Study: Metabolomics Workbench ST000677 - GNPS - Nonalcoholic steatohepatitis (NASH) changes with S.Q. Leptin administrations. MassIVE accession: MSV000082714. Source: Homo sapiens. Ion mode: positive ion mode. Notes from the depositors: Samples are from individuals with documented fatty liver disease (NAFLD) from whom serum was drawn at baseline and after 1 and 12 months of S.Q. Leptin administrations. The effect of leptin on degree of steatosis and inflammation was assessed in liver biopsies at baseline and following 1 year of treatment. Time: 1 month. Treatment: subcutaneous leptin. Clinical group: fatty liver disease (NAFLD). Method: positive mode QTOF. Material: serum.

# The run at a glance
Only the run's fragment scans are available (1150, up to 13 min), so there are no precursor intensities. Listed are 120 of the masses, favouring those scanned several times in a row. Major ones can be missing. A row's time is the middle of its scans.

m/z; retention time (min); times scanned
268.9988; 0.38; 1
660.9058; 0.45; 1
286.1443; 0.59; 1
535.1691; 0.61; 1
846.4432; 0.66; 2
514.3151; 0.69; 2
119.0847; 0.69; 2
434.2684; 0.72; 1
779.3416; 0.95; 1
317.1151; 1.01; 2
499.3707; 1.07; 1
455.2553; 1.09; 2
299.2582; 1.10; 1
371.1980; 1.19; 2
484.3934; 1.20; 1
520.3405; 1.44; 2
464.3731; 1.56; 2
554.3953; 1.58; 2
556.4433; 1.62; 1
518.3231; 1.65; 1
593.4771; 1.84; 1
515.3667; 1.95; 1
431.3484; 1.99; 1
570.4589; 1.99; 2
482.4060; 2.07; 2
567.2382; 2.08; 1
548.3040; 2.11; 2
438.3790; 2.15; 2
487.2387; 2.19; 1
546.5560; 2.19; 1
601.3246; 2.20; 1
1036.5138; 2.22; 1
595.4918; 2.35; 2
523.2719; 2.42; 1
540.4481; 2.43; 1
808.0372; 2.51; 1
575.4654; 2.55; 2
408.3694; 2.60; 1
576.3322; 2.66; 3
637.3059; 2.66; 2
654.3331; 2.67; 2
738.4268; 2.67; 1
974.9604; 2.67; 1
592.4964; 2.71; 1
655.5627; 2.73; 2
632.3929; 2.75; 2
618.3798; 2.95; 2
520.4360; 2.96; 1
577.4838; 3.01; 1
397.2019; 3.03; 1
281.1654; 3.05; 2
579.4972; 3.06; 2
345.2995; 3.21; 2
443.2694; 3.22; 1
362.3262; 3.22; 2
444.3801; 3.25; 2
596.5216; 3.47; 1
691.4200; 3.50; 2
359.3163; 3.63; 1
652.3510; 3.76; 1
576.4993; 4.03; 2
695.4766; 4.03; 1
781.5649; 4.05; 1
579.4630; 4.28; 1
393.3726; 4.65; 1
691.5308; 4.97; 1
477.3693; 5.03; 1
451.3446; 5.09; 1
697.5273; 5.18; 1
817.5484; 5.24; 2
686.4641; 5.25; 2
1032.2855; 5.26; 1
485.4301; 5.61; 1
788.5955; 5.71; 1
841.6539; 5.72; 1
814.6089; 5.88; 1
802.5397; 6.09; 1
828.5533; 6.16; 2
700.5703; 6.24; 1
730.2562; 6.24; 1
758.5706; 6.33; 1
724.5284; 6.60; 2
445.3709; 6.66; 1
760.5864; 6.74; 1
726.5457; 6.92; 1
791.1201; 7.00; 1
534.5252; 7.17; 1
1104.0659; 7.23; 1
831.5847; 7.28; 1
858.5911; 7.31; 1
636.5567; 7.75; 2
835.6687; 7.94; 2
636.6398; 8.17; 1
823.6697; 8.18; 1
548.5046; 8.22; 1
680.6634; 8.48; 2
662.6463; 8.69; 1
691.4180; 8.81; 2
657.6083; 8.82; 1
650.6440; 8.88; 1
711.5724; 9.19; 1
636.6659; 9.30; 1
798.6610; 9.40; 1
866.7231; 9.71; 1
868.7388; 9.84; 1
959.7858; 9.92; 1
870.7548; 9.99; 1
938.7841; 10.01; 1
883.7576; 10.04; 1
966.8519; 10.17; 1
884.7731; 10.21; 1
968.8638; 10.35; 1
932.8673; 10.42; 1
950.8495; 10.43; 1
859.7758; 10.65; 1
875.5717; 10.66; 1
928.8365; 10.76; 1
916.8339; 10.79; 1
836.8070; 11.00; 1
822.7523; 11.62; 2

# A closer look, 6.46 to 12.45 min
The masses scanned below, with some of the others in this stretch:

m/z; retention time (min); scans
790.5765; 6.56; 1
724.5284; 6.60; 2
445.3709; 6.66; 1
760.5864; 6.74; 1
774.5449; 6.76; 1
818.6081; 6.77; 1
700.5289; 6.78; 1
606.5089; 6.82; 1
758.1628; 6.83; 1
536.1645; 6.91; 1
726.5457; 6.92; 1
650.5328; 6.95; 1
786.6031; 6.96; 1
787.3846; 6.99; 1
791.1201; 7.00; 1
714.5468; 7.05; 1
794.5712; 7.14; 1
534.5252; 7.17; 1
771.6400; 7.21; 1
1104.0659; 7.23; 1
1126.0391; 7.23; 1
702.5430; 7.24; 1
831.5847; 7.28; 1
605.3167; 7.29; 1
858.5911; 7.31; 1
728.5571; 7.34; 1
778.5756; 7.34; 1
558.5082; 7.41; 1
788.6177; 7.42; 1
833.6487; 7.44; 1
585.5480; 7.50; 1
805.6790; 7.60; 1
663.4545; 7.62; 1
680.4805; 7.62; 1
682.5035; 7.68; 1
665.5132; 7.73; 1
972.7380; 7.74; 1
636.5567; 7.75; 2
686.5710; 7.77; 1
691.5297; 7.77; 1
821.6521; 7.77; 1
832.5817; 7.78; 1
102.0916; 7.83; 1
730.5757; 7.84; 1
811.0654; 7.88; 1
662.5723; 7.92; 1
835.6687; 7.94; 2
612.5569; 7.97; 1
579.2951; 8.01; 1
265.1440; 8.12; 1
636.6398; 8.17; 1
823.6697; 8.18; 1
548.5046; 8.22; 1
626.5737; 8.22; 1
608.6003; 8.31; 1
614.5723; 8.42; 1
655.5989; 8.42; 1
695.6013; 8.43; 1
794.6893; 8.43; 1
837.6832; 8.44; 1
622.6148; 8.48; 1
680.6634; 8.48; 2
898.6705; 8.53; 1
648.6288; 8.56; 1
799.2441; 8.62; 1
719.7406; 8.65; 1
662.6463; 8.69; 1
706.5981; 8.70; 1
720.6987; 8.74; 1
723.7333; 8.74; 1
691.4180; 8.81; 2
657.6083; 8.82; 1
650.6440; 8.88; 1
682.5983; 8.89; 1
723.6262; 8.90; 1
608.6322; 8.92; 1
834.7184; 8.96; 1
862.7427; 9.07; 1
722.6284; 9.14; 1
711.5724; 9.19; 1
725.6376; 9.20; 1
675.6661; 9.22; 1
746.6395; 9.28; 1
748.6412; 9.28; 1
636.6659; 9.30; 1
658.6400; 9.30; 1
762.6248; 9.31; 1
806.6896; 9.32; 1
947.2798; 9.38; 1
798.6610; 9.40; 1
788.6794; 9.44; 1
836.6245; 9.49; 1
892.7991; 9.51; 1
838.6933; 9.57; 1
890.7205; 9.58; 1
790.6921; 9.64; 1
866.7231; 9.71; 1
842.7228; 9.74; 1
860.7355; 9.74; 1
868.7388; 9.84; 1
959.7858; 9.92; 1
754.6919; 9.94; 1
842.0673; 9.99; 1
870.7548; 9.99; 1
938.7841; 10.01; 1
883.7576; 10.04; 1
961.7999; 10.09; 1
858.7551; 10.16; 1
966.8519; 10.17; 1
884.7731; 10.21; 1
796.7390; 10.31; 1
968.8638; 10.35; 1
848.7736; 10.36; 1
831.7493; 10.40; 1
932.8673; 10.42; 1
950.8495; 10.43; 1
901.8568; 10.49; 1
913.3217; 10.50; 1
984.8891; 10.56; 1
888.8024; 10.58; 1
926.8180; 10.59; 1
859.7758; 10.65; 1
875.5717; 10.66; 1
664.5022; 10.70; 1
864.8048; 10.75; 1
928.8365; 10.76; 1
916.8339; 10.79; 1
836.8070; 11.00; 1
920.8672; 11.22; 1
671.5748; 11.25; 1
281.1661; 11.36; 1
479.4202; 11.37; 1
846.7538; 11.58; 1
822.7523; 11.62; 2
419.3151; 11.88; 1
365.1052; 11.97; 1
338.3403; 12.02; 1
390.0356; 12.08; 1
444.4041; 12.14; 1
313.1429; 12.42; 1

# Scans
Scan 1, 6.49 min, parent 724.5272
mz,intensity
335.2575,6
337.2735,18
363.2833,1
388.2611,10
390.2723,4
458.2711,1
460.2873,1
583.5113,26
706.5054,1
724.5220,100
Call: Tentatively the lipid PE O-36:5 (C41H74NO7P, [M+H]+). (p = 0.60).
Peaks: 335.2575 C21H35O3+; 337.2735 C21H37O3+; 724.5220 C41H75NO7P+ precursor

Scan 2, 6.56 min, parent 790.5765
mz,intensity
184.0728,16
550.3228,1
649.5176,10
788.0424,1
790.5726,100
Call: Likely the lipid PC O-38:7 (C46H80NO7P, [M+H]+). (p = 0.86).
Peaks: 184.0728 C5H15NO4P+; 790.5726 C46H81NO7P+ precursor

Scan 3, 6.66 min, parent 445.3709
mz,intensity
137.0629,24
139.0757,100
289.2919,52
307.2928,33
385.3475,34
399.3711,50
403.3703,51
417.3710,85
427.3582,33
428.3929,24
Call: Precursor loses H2O to 427.3582, C2H4O2 to 385.3475. Formula: undetermined. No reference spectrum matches.

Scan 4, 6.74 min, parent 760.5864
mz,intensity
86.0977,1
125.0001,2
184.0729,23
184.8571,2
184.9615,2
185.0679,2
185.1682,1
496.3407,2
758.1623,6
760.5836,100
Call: Level 3: PC 34:1 | C42H82NO8P | [M+H]+.
Peaks: 125.0001 C2H6O4P+; 184.0729 C5H15NO4P+; 496.3407 C24H51NO7P+; 760.5836 C42H83NO8P+ precursor

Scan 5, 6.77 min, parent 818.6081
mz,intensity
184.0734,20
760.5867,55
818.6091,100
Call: Tentative composition C48H85NO7P+. A better scan would help confirm this.

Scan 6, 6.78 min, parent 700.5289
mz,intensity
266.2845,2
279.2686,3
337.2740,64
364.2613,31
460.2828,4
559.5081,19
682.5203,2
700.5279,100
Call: Tentatively the lipid PE O-34:3 (C39H74NO7P, [M+H]+). (p = 0.58).
Peaks: 279.2686 C19H35O+; 337.2740 C21H37O3+; 460.2828 C23H43NO6P+; 559.5081 C37H67O3+; 700.5279 C39H75NO7P+ precursor

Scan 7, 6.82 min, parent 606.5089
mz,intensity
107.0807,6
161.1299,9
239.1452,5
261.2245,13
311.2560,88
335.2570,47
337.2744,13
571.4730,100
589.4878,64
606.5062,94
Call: Tentative composition C35H69NNaO5+. This ion alone may not settle the call.

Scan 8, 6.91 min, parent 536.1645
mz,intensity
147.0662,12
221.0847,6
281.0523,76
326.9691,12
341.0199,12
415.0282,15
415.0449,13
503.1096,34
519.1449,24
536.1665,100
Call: Reads as siloxane background ion. (p = 0.95)

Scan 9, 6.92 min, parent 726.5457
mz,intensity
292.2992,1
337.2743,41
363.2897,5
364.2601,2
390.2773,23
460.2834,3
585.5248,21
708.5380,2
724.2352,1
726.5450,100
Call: Lipid PE O-36:4 (C41H76NO7P, [M+H]+); chains and positions are not fixed. (p = 0.99).
Peaks: 337.2743 C21H37O3+; 363.2897 C23H39O3+; 364.2601 C18H39NO4P+; 460.2834 C23H43NO6P+; 585.5248 C39H69O3+; 726.5450 C41H77NO7P+ precursor

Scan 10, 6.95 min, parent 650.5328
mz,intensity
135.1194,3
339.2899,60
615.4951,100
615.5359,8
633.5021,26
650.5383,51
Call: Tentative composition C39H72NO6+. This ion alone may not settle the call. (p = 0.56).
Peaks: 339.2899 C21H39O3+; 615.4951 C39H67O5+ (H2O + NH3 lost); 650.5383 C39H72NO6+ precursor

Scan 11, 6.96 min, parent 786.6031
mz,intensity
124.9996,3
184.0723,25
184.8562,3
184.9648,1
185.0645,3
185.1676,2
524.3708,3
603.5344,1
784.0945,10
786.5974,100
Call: PC 36:2, C44H84NO8P, [M+H]+; phosphatidylcholine by its class-specific fragments.
Peaks: 124.9996 C2H6O4P+; 184.0723 C5H15NO4P+; 524.3708 C26H55NO7P+; 603.5344 C39H71O4+; 786.5974 C44H85NO8P+ precursor

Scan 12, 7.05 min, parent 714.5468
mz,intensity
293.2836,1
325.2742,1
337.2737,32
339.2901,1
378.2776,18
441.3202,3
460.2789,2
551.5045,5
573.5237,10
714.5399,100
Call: Tentative composition C40H77NO7P+.
Peaks: 325.2742 C20H37O3+; 337.2737 C21H37O3+; 460.2789 C23H43NO6P+; 551.5045 C35H67O4+; 573.5237 C38H69O3+; 714.5399 C40H77NO7P+ precursor

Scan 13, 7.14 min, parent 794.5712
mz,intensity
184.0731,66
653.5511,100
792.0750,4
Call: Tentative composition C45H81NO8P+. (p = 0.89). Likely class: Glycerophospholipids.
Peaks: 184.0731 C5H15NO4P+; 653.5511 C43H73O4+

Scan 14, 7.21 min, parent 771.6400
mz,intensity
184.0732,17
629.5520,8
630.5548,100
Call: Tentatively the lipid SM 39:2;O2 (C44H87N2O6P, [M+H]+). (p = 0.65).
Peaks: 184.0732 C5H15NO4P+; 630.5548 C37H77NO4P+

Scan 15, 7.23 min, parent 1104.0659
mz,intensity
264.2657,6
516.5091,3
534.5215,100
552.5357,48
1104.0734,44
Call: Tentative composition C70H139N2O6+. Some main peaks are unassigned, so the spectrum may be mixed.

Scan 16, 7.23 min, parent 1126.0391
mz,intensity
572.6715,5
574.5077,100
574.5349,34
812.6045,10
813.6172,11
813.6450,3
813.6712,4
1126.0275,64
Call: Tentative composition C70H138N2NaO6+. This ion alone may not settle the call.

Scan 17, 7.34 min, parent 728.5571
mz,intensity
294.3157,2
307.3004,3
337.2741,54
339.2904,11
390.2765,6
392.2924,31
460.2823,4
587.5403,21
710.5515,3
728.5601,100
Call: Tentatively the lipid PE O-36:3 (C41H78NO7P, [M+H]+). (p = 0.52).
Peaks: 307.3004 C21H39O+; 337.2741 C21H37O3+; 339.2904 C21H39O3+; 460.2823 C23H43NO6P+; 587.5403 C39H71O3+; 710.5515 C41H77NO6P+ (H2O lost); 728.5601 C41H79NO7P+ precursor

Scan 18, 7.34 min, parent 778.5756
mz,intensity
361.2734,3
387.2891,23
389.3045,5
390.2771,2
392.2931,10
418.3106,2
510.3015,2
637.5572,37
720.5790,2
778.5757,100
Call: Tentatively the lipid PE O-40:6 (C45H80NO7P, [M+H]+). (p = 0.55).
Peaks: 361.2734 C23H37O3+; 387.2891 C25H39O3+; 389.3045 C25H41O3+; 418.3106 C29H40NO+; 637.5572 C43H73O3+; 778.5757 C45H81NO7P+ precursor

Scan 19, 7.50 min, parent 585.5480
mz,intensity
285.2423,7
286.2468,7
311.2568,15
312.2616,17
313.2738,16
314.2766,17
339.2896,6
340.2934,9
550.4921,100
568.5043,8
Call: Candidate ion formulas, none certain: C36H73O5+ 0.55. Top candidate: [M+H]+ of C36H72O5. Assuming C36H73O5+: assigned ions: 313.2738 C19H37O3+, 311.2568 C19H35O3+, 285.2423 C17H33O3+. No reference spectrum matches.

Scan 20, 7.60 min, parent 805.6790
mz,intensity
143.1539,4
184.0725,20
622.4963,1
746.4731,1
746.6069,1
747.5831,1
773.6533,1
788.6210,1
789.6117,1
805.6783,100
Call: Likely the lipid SM 40:0;O3 (C45H93N2O7P, [M+H]+). (p = 0.77).
Peaks: 143.1539 C8H19N2+; 184.0725 C5H15NO4P+; 746.6069 C42H85NO7P+ (C3H9N lost); 805.6783 C45H94N2O7P+ precursor

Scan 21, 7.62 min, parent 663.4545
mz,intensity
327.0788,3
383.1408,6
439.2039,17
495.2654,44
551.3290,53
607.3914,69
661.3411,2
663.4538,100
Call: Tris(2,4-di-tert-butylphenyl)phosphate, C42H63O4P, [M+H]+, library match (level 2). SMILES CC(C)(C)c1ccc(OP(=O)(Oc2ccc(C(C)(C)C)cc2C(C)(C)C)Oc2ccc(C(C)(C)C)cc2C(C)(C)C)c(C(C)(C)C)c1. Belongs to Organic acids and derivatives / Organic phosphoric acids and derivatives.
Peaks: 383.1408 C22H24O4P+; 439.2039 C26H32O4P+; 495.2654 C30H40O4P+; 551.3290 C34H48O4P+; 607.3914 C38H56O4P+ (C4H8 lost); 663.4538 C42H64O4P+ precursor

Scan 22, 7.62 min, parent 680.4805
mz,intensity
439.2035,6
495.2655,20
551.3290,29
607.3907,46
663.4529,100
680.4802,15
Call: Elutes with scan 21, and together they fit one molecule, C42H63O4P, as [M+H]+ there and [M+NH4]+ here. [M+NH4]+ of C42H63O4P, probably Tris(2,4-di-tert-butylphenyl)phosphate, CC(C)(C)c1ccc(OP(=O)(Oc2ccc(C(C)(C)C)cc2C(C)(C)C)Oc2ccc(C(C)(C)C)cc2C(C)(C)C)c(C(C)(C)C)c1. (p = 0.73). Likely class: Organic phosphoric acids and derivatives.
Chance of each structure for C42H63O4P [M+NH4]+: Tris(2,4-di-tert-butylphenyl)phosphate, CC(C)(C)c1ccc(OP(=O)(Oc2ccc(C(C)(C)C)cc2C(C)(C)C)Oc2ccc(C(C)(C)C)cc2C(C)(C)C)c(C(C)(C)C)c1: 73%; tris(3,5-ditert-butylphenyl) phosphate, CC(C)(C)c1cc(OP(=O)(Oc2cc(C(C)(C)C)cc(C(C)(C)C)c2)Oc2cc(C(C)(C)C)cc(C(C)(C)C)c2)cc(C(C)(C)C)c1: 4%; none of these: 23%
Peaks: 439.2035 C26H32O4P+; 495.2655 C30H40O4P+; 551.3290 C34H48O4P+; 607.3907 C38H56O4P+ (C4H11N lost); 663.4529 C42H64O4P+ (NH3 lost); 680.4802 C42H67NO4P+ precursor

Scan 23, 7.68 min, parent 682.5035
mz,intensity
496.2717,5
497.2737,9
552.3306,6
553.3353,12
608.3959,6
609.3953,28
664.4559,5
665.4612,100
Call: Candidate ion formulas, none certain: C35H73NO9P+ 0.20. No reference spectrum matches.

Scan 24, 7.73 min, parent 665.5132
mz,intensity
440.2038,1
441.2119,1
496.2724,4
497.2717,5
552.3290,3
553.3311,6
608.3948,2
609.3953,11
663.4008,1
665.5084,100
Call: Composition C41H70NaO5+; not identified further. This ion alone may not settle the call.

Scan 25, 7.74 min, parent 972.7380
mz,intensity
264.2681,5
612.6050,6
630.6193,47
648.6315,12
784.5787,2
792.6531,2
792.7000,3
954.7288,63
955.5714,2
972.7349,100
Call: Composition C54H102NO13+; not identified further.

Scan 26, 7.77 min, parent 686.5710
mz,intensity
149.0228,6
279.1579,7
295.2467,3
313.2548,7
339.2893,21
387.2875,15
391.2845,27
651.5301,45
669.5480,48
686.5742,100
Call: [M+NH4]+ of DG 18:1_22:5, C43H72O5 (rule-based lipid annotation). Chain lengths come from the fragments; sn-positions and double-bond positions are open.
Peaks: 149.0228 C8H5O3+; 279.1579 C16H23O4+; 339.2893 C21H39O3+; 387.2875 C25H39O3+; 391.2845 C24H39O4+; 651.5301 C43H71O4+ (H2O + NH3 lost); 669.5480 C43H73O5+ (NH3 lost); 686.5742 C43H76NO5+ precursor

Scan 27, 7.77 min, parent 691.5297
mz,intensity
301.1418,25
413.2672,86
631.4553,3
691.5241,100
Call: Comes out with scan 26, and the two masses fit one molecule, C43H72O5, as [M+NH4]+ there and [M+Na]+ here. The ion is then C43H72NaO5+.

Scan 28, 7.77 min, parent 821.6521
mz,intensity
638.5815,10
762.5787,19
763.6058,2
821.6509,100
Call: Likely the lipid SM 41:2;O2 (C46H91N2O6P, [M+Na]+). (p = 0.89).
Peaks: 762.5787 C43H82NNaO6P+ (C3H9N lost); 821.6509 C46H91N2NaO6P+ precursor

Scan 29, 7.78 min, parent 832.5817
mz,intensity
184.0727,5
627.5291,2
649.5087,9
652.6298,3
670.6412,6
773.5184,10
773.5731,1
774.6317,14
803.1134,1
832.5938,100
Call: Tentative composition C46H84NNaO8P+. A better scan would help confirm this.

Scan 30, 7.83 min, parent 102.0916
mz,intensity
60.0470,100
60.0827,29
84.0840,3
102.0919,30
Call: Tentative composition C5H12NO+.

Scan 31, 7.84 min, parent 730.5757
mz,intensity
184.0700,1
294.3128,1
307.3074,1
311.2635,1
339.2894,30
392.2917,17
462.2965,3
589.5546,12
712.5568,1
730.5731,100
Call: Tentatively the lipid PE O-36:2 (C41H80NO7P, [M+H]+). (p = 0.55).
Peaks: 339.2894 C21H39O3+; 462.2965 C23H45NO6P+; 589.5546 C39H73O3+; 730.5731 C41H81NO7P+ precursor

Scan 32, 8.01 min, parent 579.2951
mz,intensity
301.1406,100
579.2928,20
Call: Tentative composition C32H44NaO8+. A better scan would help confirm this. (p = 0.80).
Peaks: 301.1406 C16H22NaO4+; 579.2928 C32H44NaO8+ precursor

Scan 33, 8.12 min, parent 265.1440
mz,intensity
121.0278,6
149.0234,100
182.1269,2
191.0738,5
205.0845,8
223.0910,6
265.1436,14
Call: Likely formula C15H20O4 ([M+H]+, ion C15H21O4+). (p = 0.81). Likely class: Benzene and substituted derivatives.
Chance of each structure for C15H20O4 [M+H]+: CCCCOC(=O)c1ccccc1C(=O)OCCC: 44%; none of these: 56%
Peaks: 121.0278 C7H5O2+; 149.0234 C8H5O3+; 205.0845 C12H13O3+ (C3H8O lost); 265.1436 C15H21O4+ precursor

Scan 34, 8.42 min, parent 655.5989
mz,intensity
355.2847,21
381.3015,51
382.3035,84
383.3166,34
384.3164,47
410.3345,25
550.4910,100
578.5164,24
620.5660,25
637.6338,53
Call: Composition C39H79N2O5+; not identified further. This ion alone may not settle the call.

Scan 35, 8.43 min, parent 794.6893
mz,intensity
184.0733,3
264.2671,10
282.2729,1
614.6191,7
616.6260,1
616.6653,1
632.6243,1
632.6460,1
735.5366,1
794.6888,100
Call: Tentative composition C48H92NO7+. (p = 0.65).
Peaks: 264.2671 C18H34N+; 614.6191 C42H80NO+; 632.6243 C46H80+•; 794.6888 C48H92NO7+ precursor

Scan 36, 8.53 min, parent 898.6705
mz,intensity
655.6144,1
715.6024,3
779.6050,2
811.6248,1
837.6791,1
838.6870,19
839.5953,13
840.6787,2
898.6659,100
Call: Tentative composition C52H94NNaO7P+.

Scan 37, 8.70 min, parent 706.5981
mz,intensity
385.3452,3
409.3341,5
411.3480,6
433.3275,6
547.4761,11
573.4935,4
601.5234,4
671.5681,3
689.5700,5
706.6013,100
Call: Composition C43H80NO6+; not identified further.

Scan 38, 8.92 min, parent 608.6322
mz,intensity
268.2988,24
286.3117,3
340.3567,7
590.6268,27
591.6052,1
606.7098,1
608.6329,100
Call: Likely formula C40H81NO2 ([M+H]+, ion C40H82NO2+). (p = 1.00). Likely class: Fatty Acyls.
Peaks: 268.2988 C18H38N+; 286.3117 C18H40NO+; 340.3567 C22H46NO+; 591.6052 C40H79O2+ (NH3 lost); 608.6329 C40H82NO2+ precursor

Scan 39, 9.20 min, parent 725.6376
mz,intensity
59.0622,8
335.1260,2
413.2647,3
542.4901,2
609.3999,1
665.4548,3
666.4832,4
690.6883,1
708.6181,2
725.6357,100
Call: Tentative composition C43H85N2O6+. This ion alone may not settle the call.

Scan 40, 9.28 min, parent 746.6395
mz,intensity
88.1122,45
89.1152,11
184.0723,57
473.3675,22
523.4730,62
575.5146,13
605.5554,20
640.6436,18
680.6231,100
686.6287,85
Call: Small ions: 88.1122 C5H14N+. Formula: undetermined. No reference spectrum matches.

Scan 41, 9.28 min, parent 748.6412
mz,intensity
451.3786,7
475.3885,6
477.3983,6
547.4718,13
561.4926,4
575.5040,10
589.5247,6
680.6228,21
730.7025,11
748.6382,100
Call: Tentative composition C46H86NO6+. A better scan would help confirm this. (p = 0.78).
Peaks: 451.3786 C28H51O4+; 547.4718 C35H63O4+; 575.5040 C37H67O4+; 748.6382 C46H86NO6+ precursor

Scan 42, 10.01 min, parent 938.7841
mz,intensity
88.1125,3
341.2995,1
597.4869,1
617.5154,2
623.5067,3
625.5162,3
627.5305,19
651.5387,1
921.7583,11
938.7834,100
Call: Tentative composition C59H104NO7+.
Peaks: 597.4869 C39H65O4+; 625.5162 C41H69O4+; 627.5305 C41H71O4+; 921.7583 C59H101O7+ (NH3 lost); 938.7834 C59H104NO7+ precursor

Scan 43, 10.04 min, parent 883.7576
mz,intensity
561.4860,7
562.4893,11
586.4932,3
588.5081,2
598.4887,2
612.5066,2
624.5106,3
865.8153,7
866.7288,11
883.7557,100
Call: Tentative composition C56H100NO6+. The selected precursor is its M+1 isotope peak. (p = 0.63)

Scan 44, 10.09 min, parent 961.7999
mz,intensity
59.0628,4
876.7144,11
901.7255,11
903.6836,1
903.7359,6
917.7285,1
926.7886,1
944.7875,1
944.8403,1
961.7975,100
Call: Tentative composition C61H105N2O6+. This ion alone may not settle the call. (p = 0.63).
Peaks: 901.7255 C59H97O6+ (C2H8N2 lost); 917.7285 C58H97N2O6+ (C3H8 lost); 961.7975 C61H105N2O6+ precursor

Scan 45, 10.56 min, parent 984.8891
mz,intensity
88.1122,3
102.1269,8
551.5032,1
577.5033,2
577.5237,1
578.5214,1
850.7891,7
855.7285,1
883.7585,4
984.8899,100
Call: Small ions: 102.1269 C6H16N+, 88.1122 C5H14N+. Formula: undetermined. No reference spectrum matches.

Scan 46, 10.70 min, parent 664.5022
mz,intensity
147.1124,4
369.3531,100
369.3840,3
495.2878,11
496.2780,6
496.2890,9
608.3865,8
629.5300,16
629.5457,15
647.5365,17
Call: Tentative composition C39H70NO5S+. A better scan would help confirm this. (p = 0.71)

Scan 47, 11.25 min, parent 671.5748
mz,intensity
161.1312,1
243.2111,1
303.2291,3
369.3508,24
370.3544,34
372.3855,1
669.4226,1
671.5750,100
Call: Tentatively the lipid CE 18:2 (C45H76O2, [M+Na]+). (p = 0.54).
Peaks: 303.2291 C18H32NaO2+; 671.5750 C45H76NaO2+ precursor

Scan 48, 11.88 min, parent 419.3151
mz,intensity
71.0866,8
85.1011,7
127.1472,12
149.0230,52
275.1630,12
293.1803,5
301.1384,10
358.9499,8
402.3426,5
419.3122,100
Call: Tentative composition C26H43O4+. This ion alone may not settle the call. (p = 0.69).
Peaks: 85.1011 C6H13+; 127.1472 C9H19+; 149.0230 C8H5O3+; 275.1630 C17H23O3+; 419.3122 C26H43O4+ precursor

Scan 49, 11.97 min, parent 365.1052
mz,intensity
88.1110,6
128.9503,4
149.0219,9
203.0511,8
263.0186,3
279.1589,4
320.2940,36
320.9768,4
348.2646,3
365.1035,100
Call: Precursor loses C6H10O5 to 203.0511. Small ions: 88.1110 C5H14N+. Formula: undetermined. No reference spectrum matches.

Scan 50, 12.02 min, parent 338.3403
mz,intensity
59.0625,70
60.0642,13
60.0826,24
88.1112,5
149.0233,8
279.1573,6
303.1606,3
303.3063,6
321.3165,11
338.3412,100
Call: Composition C22H44NO+; not identified further. A better scan would help confirm this.

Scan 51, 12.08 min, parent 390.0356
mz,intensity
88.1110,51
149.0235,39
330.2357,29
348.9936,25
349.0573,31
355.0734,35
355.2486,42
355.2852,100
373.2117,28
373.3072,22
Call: Small ions: 88.1110 C5H14N+. Formula: undetermined. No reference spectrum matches.

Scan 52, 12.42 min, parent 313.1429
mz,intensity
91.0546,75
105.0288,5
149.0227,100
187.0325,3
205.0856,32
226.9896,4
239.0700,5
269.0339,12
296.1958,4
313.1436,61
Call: [M+H]+ of C19H20O4; probably Benzyl butyl phthalate, CCCCOC(=O)c1ccccc1C(=O)OCc1ccccc1 or a near isomer. (p = 0.80). Likely class: Benzene and substituted derivatives.
Chance of each structure for C19H20O4 [M+H]+: Benzyl butyl phthalate, CCCCOC(=O)c1ccccc1C(=O)OCc1ccccc1: 44%; none of these: 56%
Peaks: 91.0546 C7H7+; 149.0227 C8H5O3+; 205.0856 C12H13O3+; 239.0700 C15H11O3+ (C4H10O lost); 313.1436 C19H21O4+ precursor

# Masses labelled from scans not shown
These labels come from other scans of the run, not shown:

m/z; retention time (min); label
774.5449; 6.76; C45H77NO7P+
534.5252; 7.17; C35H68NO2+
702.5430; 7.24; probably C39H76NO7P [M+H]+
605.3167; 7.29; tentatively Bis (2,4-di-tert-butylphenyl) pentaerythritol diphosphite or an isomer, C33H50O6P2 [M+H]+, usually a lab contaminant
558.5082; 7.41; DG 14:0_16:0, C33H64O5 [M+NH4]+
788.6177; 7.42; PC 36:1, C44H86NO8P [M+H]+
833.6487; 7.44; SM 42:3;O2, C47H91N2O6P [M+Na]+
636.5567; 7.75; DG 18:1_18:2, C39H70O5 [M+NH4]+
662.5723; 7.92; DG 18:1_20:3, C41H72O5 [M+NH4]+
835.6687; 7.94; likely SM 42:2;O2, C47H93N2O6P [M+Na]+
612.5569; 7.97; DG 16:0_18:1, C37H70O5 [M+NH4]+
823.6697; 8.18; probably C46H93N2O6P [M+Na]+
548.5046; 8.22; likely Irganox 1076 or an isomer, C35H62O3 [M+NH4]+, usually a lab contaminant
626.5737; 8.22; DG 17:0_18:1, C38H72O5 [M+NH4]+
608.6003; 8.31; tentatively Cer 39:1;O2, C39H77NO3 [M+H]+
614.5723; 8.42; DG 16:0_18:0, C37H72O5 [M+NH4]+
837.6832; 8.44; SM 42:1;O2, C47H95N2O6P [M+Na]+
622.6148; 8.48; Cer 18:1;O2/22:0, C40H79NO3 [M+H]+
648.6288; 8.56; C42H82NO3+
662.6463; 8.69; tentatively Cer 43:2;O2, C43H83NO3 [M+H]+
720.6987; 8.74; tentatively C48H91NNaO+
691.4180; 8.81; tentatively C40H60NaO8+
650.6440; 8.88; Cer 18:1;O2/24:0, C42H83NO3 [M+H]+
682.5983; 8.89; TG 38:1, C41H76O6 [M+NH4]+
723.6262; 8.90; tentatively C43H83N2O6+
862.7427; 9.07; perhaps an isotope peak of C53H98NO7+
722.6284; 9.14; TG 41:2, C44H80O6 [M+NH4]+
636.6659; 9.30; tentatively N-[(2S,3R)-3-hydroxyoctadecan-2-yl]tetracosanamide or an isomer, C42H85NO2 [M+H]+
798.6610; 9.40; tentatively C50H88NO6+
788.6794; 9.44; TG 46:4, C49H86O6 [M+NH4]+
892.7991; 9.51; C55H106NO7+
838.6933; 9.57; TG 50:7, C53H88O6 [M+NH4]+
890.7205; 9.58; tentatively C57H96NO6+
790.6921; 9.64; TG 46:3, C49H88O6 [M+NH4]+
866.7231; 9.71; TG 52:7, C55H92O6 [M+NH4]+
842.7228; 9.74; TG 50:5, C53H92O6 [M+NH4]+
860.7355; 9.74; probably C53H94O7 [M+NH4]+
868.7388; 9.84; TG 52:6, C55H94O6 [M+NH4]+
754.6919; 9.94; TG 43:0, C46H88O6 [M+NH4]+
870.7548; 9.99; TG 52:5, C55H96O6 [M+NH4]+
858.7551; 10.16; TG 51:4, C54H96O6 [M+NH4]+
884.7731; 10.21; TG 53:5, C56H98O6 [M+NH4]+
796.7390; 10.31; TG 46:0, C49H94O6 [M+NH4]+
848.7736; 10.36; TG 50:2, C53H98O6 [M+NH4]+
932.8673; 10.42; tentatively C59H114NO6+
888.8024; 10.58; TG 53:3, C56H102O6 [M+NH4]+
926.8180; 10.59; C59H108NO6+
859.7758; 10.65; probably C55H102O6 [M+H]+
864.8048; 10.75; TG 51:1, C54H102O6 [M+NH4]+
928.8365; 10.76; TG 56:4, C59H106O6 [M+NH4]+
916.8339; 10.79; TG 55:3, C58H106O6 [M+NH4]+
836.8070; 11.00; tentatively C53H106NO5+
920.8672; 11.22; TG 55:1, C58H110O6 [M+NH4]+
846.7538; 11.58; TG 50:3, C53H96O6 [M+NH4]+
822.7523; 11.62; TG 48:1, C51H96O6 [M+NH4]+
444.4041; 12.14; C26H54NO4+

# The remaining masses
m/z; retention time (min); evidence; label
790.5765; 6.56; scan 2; likely PC O-38:7, C46H80NO7P [M+H]+
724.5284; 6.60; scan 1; tentatively PE O-36:5, C41H74NO7P [M+H]+
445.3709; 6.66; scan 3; unassigned
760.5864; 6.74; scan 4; PC 34:1, C42H82NO8P [M+H]+
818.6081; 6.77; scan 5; tentatively C48H85NO7P+
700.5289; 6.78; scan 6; tentatively PE O-34:3, C39H74NO7P [M+H]+
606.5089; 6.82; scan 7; tentatively C35H69NNaO5+
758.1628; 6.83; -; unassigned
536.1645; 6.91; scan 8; probably a siloxane background ion
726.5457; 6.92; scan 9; PE O-36:4, C41H76NO7P [M+H]+
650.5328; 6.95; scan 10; tentatively C39H72NO6+
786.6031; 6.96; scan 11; PC 36:2, C44H84NO8P [M+H]+
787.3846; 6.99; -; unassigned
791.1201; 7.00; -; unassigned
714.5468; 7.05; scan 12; tentatively C40H77NO7P+
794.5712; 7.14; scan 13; tentatively C45H81NO8P+
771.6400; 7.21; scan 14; tentatively SM 39:2;O2, C44H87N2O6P [M+H]+
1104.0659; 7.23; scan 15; tentatively C70H139N2O6+ (the spectrum may be mixed)
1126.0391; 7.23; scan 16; tentatively C70H138N2NaO6+
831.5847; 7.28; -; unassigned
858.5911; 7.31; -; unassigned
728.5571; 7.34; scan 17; tentatively PE O-36:3, C41H78NO7P [M+H]+
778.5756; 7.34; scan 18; tentatively PE O-40:6, C45H80NO7P [M+H]+
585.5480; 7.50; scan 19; unassigned
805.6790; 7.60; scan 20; likely SM 40:0;O3, C45H93N2O7P [M+H]+
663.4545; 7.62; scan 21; putatively Tris(2,4-di-tert-butylphenyl)phosphate, C42H63O4P [M+H]+, usually a lab contaminant
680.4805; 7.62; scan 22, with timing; probably [M+NH4]+ of the molecule that gives 663.4545 (putatively Tris(2,4-di-tert-butylphenyl)phosphate), usually a lab contaminant
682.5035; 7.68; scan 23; unassigned
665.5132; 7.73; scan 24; probably C41H70NaO5+
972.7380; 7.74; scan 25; probably C54H102NO13+
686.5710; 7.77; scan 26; DG 18:1_22:5, C43H72O5 [M+NH4]+
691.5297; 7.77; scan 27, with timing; probably [M+Na]+ of the molecule that gives 686.5710 (DG 18:1_22:5)
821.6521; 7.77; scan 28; likely SM 41:2;O2, C46H91N2O6P [M+Na]+
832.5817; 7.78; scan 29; tentatively C46H84NNaO8P+
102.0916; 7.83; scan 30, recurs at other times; tentatively C5H12NO+ (perhaps background, or a peak's tail)
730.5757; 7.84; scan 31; tentatively PE O-36:2, C41H80NO7P [M+H]+
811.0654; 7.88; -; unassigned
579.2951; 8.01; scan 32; tentatively C32H44NaO8+
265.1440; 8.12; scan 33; probably C15H20O4 [M+H]+
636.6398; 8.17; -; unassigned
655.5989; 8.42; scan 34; probably C39H79N2O5+
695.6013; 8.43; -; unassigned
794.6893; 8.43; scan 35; tentatively C48H92NO7+
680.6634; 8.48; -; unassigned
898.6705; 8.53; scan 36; tentatively C52H94NNaO7P+
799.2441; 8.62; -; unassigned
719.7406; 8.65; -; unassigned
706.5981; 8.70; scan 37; probably C43H80NO6+
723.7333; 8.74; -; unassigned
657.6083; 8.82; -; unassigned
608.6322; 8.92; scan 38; probably C40H81NO2 [M+H]+
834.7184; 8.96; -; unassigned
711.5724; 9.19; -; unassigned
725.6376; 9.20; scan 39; tentatively C43H85N2O6+
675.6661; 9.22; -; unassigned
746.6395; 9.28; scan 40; unassigned
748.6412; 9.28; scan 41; tentatively C46H86NO6+
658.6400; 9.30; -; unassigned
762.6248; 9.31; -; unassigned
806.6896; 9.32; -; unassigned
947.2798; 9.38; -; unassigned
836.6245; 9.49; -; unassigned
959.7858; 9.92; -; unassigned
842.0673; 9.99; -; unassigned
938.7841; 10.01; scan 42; tentatively C59H104NO7+
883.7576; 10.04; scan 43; perhaps an isotope peak of C56H100NO6+
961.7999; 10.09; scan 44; tentatively C61H105N2O6+
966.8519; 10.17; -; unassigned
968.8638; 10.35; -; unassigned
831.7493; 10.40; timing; probably [M+H]+ of the molecule that gives 848.7736 (TG 50:2)
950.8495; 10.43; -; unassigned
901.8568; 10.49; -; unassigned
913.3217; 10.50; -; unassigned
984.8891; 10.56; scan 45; unassigned
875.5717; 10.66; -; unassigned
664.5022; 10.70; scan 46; tentatively C39H70NO5S+
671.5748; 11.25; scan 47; tentatively CE 18:2, C45H76O2 [M+Na]+
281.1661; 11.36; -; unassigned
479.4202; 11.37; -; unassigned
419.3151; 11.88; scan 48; tentatively C26H43O4+
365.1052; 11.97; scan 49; unassigned
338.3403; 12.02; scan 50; probably C22H44NO+
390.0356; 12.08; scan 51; unassigned
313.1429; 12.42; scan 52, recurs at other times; likely Benzyl butyl phthalate or an isomer, C19H20O4 [M+H]+, usually a lab contaminant (perhaps background, or a peak's tail)

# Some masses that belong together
- At 7.62 min, 2 masses probably come from one molecule, putatively Tris(2,4-di-tert-butylphenyl)phosphate (C42H63O4P), usually a lab contaminant: 663.4545 [M+H]+ and 680.4805 [M+NH4]+.
- At 7.77 min, 2 masses probably come from one molecule, DG 18:1_22:5 (C43H72O5): 686.5710 [M+NH4]+ and 691.5297 [M+Na]+.
- At 10.36 min, 2 masses probably come from one molecule, TG 50:2 (C53H98O6): 848.7736 [M+NH4]+ and 831.7493 [M+H]+.